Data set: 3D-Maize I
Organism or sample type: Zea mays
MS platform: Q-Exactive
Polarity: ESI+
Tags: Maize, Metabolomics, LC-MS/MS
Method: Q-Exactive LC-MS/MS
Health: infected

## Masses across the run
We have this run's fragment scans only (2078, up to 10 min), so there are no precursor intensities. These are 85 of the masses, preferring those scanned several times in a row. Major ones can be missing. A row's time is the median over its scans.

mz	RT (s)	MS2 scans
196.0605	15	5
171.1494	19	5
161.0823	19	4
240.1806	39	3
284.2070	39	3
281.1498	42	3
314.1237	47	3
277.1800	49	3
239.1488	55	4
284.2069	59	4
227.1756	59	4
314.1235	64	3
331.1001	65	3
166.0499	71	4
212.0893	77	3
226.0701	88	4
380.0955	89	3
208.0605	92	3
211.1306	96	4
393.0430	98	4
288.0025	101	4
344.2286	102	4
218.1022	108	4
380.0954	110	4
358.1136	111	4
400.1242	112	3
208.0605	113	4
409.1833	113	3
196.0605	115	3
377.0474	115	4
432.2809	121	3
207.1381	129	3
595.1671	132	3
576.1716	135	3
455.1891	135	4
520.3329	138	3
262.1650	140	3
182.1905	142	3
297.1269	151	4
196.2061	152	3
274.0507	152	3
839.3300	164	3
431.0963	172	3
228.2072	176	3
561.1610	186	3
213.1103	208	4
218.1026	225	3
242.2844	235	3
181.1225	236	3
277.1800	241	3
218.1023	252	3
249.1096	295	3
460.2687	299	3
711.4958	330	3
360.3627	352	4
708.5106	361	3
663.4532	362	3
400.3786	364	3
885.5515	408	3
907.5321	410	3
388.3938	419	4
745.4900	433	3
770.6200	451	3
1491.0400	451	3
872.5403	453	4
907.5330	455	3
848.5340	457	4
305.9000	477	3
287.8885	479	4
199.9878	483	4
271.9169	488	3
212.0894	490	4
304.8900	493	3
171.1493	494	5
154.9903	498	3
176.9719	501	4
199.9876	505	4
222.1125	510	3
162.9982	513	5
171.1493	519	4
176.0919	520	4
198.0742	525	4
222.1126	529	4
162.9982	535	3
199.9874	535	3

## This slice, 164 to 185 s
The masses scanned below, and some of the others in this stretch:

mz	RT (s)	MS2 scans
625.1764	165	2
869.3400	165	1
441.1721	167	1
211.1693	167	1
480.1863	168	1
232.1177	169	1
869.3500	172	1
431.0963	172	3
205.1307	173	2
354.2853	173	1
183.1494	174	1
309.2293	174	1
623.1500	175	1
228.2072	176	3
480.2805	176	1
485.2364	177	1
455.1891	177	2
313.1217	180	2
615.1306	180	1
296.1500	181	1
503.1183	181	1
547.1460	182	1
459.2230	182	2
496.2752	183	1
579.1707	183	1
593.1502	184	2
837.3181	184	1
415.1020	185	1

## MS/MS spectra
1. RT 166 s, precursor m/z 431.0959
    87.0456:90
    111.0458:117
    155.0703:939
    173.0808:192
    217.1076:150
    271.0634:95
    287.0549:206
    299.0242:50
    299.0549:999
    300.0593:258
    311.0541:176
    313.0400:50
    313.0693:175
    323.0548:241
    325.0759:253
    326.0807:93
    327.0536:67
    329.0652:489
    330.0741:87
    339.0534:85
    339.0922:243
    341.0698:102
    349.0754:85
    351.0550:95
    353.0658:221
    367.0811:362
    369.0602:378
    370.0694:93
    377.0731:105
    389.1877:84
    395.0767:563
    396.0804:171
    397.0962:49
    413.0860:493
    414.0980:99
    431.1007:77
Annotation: C21H19O10+; most likely C21H18O10 as [M+H]+. No structure assigned. Likely class: Flavonoids.
Chance of each structure for C21H18O10 [M+H]+:
- 12% Derhamnosylmaysin, CC1OC(c2c(O)cc3oc(-c4ccc(O)c(O)c4)cc(=O)c3c2O)C(O)C(O)C1=O
- 88% none of these
Annotated peaks:
- 155.0703: C8H11O3+
- 287.0549: C15H11O6+ (C6H8O4 lost)
- 299.0549: C16H11O6+ (C5H8O4 lost)
- 323.0548: C18H11O6+ (C3H8O4 lost)
- 329.0652: C17H13O7+ (C4H6O3 lost)
- 353.0658: C19H13O7+ (C2H6O3 lost)
- 367.0811: C20H15O7+ (CH2O2 + H2O lost)
- 369.0602: C19H13O8+ (C2H6O2 lost)
- 395.0767: C21H15O8+ (2 H2O lost)
- 413.0860: C21H17O9+ (H2O lost)
- 431.1007: C21H19O10+ (precursor)

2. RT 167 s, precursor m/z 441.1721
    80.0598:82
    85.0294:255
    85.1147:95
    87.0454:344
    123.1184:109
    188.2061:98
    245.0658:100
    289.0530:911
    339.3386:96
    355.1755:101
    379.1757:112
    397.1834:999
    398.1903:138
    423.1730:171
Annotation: Precursor loses CO2 to 397.1834. By mass alone: 85.0294 C4H5O2+.

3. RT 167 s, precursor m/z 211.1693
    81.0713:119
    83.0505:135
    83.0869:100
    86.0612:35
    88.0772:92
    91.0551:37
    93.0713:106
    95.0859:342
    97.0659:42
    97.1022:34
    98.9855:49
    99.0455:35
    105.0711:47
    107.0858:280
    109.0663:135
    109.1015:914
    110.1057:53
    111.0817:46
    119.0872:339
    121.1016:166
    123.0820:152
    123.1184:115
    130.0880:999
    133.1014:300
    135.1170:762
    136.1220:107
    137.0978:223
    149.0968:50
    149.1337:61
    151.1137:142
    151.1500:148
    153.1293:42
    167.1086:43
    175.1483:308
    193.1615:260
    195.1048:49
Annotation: C13H23O2+; most likely C13H22O2 as [M+H]+. No structure assigned. A better scan would help confirm this.
Annotated peaks:
- 95.0859: C7H11+ (C6H12O2 lost)
- 97.0659: C6H9O+ (C7H14O lost)
- 105.0711: C8H9+
- 107.0858: C8H11+ (C5H12O2 lost)
- 109.1015: C8H13+ (C5H10O2 lost)
- 111.0817: C7H11O+ (C6H12O lost)
- 121.1016: C9H13+ (C4H10O2 lost)
- 133.1014: C10H13+
- 135.1170: C10H15+ (C3H8O2 lost)
- 149.0968: C10H13O+
- 149.1337: C11H17+ (C2H6O2 lost)
- 175.1483: C13H19+ (2 H2O lost)

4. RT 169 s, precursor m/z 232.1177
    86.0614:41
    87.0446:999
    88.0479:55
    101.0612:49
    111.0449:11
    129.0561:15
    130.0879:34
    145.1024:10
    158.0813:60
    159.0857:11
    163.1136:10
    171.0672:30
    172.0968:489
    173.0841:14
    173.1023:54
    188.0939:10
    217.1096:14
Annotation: Tentatively 2-[acetyl(2-acetyloxyethyl)amino]ethyl acetate, CC(=O)OCCN(CCOC(C)=O)C(C)=O (C10H17NO5, [M+H]+). Likely class: Carboxylic acids and derivatives.
Chance of each structure for C10H17NO5 [M+H]+:
- 52% 2-[acetyl(2-acetyloxyethyl)amino]ethyl acetate, CC(=O)OCCN(CCOC(C)=O)C(C)=O
- 48% none of these
Annotated peaks:
- 87.0446: C4H7O2+ (C6H11NO3 lost)
- 158.0813: C7H12NO3+ (C3H6O2 lost)
- 172.0968: C8H14NO3+ (C2H4O2 lost)

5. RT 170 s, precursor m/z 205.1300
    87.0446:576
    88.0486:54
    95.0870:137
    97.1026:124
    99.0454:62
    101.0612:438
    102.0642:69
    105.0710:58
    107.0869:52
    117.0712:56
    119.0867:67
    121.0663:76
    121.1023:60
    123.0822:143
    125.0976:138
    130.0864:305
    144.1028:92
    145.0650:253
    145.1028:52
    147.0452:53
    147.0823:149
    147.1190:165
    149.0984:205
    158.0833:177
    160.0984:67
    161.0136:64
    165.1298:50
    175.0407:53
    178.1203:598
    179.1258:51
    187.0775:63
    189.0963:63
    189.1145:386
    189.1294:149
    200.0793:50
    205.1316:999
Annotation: Ion formula probably C10H18N2NaO+. A better scan would help confirm this. Much of the strong signal is not assigned to this ion.

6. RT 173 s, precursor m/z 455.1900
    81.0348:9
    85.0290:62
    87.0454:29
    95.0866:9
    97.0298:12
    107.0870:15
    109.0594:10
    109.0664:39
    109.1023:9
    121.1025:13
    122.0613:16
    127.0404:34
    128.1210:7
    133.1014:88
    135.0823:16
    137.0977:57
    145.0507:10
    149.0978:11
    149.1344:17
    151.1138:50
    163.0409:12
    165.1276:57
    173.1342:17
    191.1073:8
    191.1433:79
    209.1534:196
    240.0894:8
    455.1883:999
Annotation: Tentatively 1,4,7,14,17,20-hexaoxacyclohexacosane-8,13,21,26-tetrone, O=C1CCCCC(=O)OCCOCCOC(=O)CCCCC(=O)OCCOCCO1 (C20H32O10, [M+Na]+). Likely class: Carboxylic acids and derivatives. Another ion of the same compound would help confirm this.
Annotated peaks:
- 85.0290: C4H5O2+
- 95.0866: C7H11+
- 109.1023: C8H13+
- 133.1014: C10H13+
- 145.0507: C6H9O4+
- 165.1276: C11H17O+
- 191.1073: C12H15O2+
- 191.1433: C13H19O+
- 209.1534: C13H21O2+
- 455.1883: C20H32NaO10+ (precursor)

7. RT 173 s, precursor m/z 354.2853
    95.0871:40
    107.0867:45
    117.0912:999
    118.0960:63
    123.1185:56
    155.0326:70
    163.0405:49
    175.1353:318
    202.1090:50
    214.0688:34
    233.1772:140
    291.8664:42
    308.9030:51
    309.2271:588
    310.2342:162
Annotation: Ion formula C17H40NO6+; adduct and structure open. Likely class: Organooxygen compounds. A better scan would help confirm this.
Annotated peaks:
- 107.0867: C8H11+
- 117.0912: C6H13O2+
- 175.1353: C12H17N+•
- 309.2271: C15H33O6+ (C2H7N lost)

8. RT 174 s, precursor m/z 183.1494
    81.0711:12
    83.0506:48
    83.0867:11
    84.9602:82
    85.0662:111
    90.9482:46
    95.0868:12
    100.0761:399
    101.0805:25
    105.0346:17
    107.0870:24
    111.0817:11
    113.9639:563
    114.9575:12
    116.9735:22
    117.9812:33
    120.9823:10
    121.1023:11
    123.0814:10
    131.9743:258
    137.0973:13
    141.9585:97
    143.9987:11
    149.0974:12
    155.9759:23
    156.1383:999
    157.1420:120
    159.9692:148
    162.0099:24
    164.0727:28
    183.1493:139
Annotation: C10H19N2O+; most likely C10H18N2O as [M+H]+. No structure assigned. A better scan would help confirm this.
Annotated peaks:
- 100.0761: C5H10NO+ (C5H9N lost)
- 156.1383: C9H18NO+ (HCN lost)
- 183.1493: C10H19N2O+ (precursor)

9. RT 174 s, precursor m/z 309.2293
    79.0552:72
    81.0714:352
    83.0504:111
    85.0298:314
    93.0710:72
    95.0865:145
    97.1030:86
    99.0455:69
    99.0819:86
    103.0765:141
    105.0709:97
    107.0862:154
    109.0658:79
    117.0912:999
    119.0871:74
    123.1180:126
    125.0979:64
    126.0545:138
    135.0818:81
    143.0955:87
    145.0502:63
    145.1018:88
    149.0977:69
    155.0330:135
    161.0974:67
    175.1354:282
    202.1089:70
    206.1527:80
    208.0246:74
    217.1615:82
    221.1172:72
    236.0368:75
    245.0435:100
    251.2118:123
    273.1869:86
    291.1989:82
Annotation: C15H33O6+; most likely C15H32O6 as [M+H]+. No structure assigned. A better scan would help confirm this.
Annotated peaks:
- 79.0552: C6H7+
- 93.0710: C7H9+
- 95.0865: C7H11+
- 103.0765: C5H11O2+
- 105.0709: C8H9+
- 107.0862: C8H11+
- 109.0658: C7H9O+
- 117.0912: C6H13O2+ (C9H20O4 lost)
- 123.1180: C9H15+
- 135.0818: C9H11O+
- 145.0502: C6H9O4+
- 145.1018: C11H13+
- 161.0974: C11H13O+

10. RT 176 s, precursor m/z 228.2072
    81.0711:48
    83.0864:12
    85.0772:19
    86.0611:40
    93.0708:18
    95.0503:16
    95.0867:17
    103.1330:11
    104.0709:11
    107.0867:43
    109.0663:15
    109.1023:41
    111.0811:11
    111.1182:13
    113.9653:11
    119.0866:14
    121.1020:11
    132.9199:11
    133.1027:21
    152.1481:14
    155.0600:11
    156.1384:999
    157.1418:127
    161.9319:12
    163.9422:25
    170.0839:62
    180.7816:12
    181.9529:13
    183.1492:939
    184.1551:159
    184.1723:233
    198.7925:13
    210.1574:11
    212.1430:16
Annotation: Ion formula probably C12H26N3O+. A better scan would help confirm this.
Annotated peaks:
- 107.0867: C8H11+
- 109.1023: C8H13+ (C4H13N3O lost)
- 156.1384: C9H18NO+ (C3H8N2 lost)
- 183.1492: C10H19N2O+ (C2H7N lost)

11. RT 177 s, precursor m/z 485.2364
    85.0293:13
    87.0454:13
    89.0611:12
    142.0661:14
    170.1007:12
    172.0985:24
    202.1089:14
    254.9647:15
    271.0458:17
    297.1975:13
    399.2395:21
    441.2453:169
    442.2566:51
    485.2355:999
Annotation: By mass alone: 142.0661 C10H8N+, 85.0293 C4H5O2+.

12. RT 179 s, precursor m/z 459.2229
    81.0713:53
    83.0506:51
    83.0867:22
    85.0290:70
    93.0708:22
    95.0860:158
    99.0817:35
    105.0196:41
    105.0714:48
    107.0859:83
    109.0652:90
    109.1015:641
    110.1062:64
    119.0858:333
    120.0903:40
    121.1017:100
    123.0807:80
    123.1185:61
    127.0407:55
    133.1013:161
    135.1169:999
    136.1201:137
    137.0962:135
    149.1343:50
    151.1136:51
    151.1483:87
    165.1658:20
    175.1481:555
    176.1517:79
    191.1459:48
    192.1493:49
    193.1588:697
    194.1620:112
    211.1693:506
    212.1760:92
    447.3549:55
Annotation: Tentatively CC1=CC(=O)CC(C)(C)C1CCC(C)OC1OC(COC(=O)CC(=O)O)C(O)C(O)C1O or a related isomer (C22H34O10, [M+H]+). Likely class: Fatty Acyls.
Annotated peaks:
- 85.0290: C4H5O2+
- 95.0860: C7H11+
- 107.0859: C8H11+
- 109.0652: C7H9O+
- 109.1015: C8H13+
- 119.0858: C9H11+
- 121.1017: C9H13+
- 123.0807: C8H11O+
- 133.1013: C10H13+
- 135.1169: C10H15+
- 137.0962: C9H13O+
- 151.1483: C11H19+
- 175.1481: C13H19+
- 193.1588: C13H21O+
- 211.1693: C13H23O2+

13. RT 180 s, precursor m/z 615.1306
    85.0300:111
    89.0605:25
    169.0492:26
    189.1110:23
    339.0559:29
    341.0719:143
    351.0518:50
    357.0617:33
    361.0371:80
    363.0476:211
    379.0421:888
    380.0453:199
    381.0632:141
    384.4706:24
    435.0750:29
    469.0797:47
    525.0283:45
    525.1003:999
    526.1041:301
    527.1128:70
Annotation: C27H28NaO15+; most likely C27H28O15 as [M+Na]+. No structure assigned. Another ion of the same compound would help confirm this.
Annotated peaks:
- 351.0518: C19H11O7+
- 361.0371: C11H14NaO12+
- 363.0476: C18H12NaO7+
- 379.0421: C18H12NaO8+
- 469.0797: C23H17O11+
- 525.1003: C24H22NaO12+ (C3H6O3 lost)

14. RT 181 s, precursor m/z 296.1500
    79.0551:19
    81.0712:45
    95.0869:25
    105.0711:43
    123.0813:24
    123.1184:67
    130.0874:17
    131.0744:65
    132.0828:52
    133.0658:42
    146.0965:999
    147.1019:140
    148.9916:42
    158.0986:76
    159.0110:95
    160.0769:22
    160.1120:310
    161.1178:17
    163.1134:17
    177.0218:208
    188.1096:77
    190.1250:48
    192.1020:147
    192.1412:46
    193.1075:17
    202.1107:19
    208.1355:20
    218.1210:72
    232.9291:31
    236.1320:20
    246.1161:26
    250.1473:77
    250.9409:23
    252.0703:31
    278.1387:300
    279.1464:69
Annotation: Ion formula probably C15H22NO5+.
Chance of each structure for C15H21NO5 [M+H]+:
- 26% COCC(=O)N(c1c(C)cccc1CO)C(C)C(=O)OC
- 74% none of these
Annotated peaks:
- 105.0711: C8H9+ (C7H13NO5 lost)
- 133.0658: C9H9O+ (C6H13NO4 lost)
- 146.0965: C10H12N+ (C5H10O5 lost)
- 160.1120: C11H14N+ (C4H8O5 lost)
- 192.1020: C11H14NO2+ (C4H8O3 lost)
- 278.1387: C15H20NO4+ (H2O lost)

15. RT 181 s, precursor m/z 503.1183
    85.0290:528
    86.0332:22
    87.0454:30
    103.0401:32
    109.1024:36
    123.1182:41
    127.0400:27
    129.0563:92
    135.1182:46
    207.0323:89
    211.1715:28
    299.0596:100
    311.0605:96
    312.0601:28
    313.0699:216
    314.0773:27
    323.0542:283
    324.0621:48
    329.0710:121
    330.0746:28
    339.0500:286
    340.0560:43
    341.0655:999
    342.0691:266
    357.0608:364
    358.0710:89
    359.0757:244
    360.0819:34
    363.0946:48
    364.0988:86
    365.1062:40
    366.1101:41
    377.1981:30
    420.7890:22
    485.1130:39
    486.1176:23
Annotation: Ion formula probably C24H23O12+.
Annotated peaks:
- 85.0290: C4H5O2+
- 123.1182: C9H15+
- 135.1182: C10H15+
- 311.0605: C10H15O11+ (C14H8O lost)
- 339.0500: C18H11O7+ (C6H12O5 lost)
- 341.0655: C18H13O7+ (C6H10O5 lost)
- 357.0608: C18H13O8+ (C6H10O4 lost)
- 359.0757: C18H15O8+ (C6H8O4 lost)

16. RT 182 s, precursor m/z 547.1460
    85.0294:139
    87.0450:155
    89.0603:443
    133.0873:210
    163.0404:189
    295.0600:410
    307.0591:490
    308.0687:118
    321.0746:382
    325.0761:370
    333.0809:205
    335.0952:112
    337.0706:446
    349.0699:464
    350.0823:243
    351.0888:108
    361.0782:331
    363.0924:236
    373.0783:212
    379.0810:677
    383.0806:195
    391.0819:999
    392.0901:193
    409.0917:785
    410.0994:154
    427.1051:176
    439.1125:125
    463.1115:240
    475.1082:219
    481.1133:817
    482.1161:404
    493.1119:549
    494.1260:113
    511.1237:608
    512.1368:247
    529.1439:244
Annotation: Ion formula C26H27O13+; adduct and structure open. Likely class: Flavonoids.
Annotated peaks:
- 85.0294: C4H5O2+
- 87.0450: C4H7O2+
- 89.0603: C4H9O2+
- 133.0873: C6H13O3+
- 163.0404: C9H7O3+
- 295.0600: C17H11O5+
- 308.0687: C18H12O5+•
- 325.0761: C11H17O11+
- 333.0809: C13H17O10+
- 337.0706: C19H13O6+
- 349.0699: C20H13O6+ (C6H14O7 lost)
- 351.0888: C20H15O6+ (C6H12O7 lost)
- 361.0782: C14H17O11+ (C12H10O2 lost)
- 363.0924: C14H19O11+ (C12H8O2 lost)
- 373.0783: C15H17O11+ (C11H10O2 lost)
- 379.0810: C21H15O7+ (C5H12O6 lost)
- 392.0901: C22H16O7+•
- 409.0917: C22H17O8+ (C4H10O5 lost)
- 410.0994: C22H18O8+•
- 427.1051: C22H19O9+ (C4H8O4 lost)
- 481.1133: C25H21O10+
- 493.1119: C26H21O10+ (3 H2O lost)
- 511.1237: C26H23O11+ (2 H2O lost)

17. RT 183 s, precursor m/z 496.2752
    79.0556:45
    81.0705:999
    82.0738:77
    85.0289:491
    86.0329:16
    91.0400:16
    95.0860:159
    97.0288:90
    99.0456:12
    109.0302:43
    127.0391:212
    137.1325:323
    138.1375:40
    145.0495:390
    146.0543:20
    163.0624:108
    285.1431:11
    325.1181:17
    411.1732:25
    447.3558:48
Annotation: Tentatively Jasminoside N, CC(C)=CCCC(C)=CCOC1OC(COC2OC(CO)C(O)C(O)C2O)C(O)C(O)C1O or a related isomer (C22H38O11, [M+NH4]+). Likely class: Prenol lipids.
Chance of each structure for C22H38O11 [M+NH4]+:
- 12% Jasminoside N, CC(C)=CCCC(C)=CCOC1OC(COC2OC(CO)C(O)C(O)C2O)C(O)C(O)C1O
- 9% C=CC(C)(CCC=C(C)C)OC1OC(CO)C(OC2OC(CO)C(O)C(O)C2O)C(O)C1O
- 6% CC(C)=CCCC(C)=CCOC1OC(CO)C(OC2OC(CO)C(O)C(O)C2O)C(O)C1O
- 3% C=CC(C)(CCC=C(C)C)OC1OC(COC2OC(CO)C(O)C(O)C2O)C(O)C(O)C1O (in silico)
- 70% none of these
Annotated peaks:
- 81.0705: C6H9+
- 85.0289: C4H5O2+
- 95.0860: C7H11+
- 97.0288: C5H5O2+
- 127.0391: C6H7O3+
- 137.1325: C10H17+
- 145.0495: C6H9O4+
- 163.0624: C9H9NO2+•

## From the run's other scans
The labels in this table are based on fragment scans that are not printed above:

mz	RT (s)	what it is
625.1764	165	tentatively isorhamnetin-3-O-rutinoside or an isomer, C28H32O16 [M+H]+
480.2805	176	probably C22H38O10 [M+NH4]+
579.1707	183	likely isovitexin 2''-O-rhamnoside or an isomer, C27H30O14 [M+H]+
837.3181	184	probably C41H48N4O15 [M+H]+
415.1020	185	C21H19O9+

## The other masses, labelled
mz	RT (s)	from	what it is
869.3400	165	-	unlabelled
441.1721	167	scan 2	unlabelled
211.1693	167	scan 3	probably C13H22O2 [M+H]+
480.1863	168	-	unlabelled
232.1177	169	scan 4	tentatively 2-[acetyl(2-acetyloxyethyl)amino]ethyl acetate, C10H17NO5 [M+H]+, usually a lab contaminant
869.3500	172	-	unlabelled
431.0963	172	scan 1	probably C21H18O10 [M+H]+
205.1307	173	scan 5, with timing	probably [M+Na]+ of the molecule that gives 183.1494 (C10H18N2O)
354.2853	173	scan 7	probably C17H40NO6+
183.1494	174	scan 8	probably C10H18N2O [M+H]+
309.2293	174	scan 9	probably C15H32O6 [M+H]+
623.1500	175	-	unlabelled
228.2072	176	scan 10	tentatively C12H26N3O+
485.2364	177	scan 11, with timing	probably [M+Na]+ of the molecule that gives 480.2805 (C22H38O10)
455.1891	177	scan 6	tentatively 1,4,7,14,17,20-hexaoxacyclohexacosane-8,13,21,26-tetrone, C20H32O10 [M+Na]+, usually a lab contaminant
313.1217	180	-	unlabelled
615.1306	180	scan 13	probably C27H28O15 [M+Na]+
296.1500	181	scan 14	tentatively C15H22NO5+
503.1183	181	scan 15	tentatively C24H23O12+
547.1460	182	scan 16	C26H27O13+
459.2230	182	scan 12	tentatively CC1=CC(=O)CC(C)(C)C1CCC(C)OC1OC(COC(=O)CC(=O)O)C(O)C(O)C1O or an isomer, C22H34O10 [M+H]+
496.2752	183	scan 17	tentatively Jasminoside N or an isomer, C22H38O11 [M+NH4]+
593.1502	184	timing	probably [M+H]+ of the molecule that gives 615.1306 (C27H28O15)

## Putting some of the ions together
- At 174 s, 2 masses probably come from one molecule, C10H18N2O: 183.1494 [M+H]+ and 205.1307 [M+Na]+.
- At 176 s, 2 masses probably come from one molecule, C22H38O10: 480.2805 [M+NH4]+ and 485.2364 [M+Na]+.
- At 180 s, 2 masses probably come from one molecule, C27H28O15: 615.1306 [M+Na]+ and 593.1502 [M+H]+.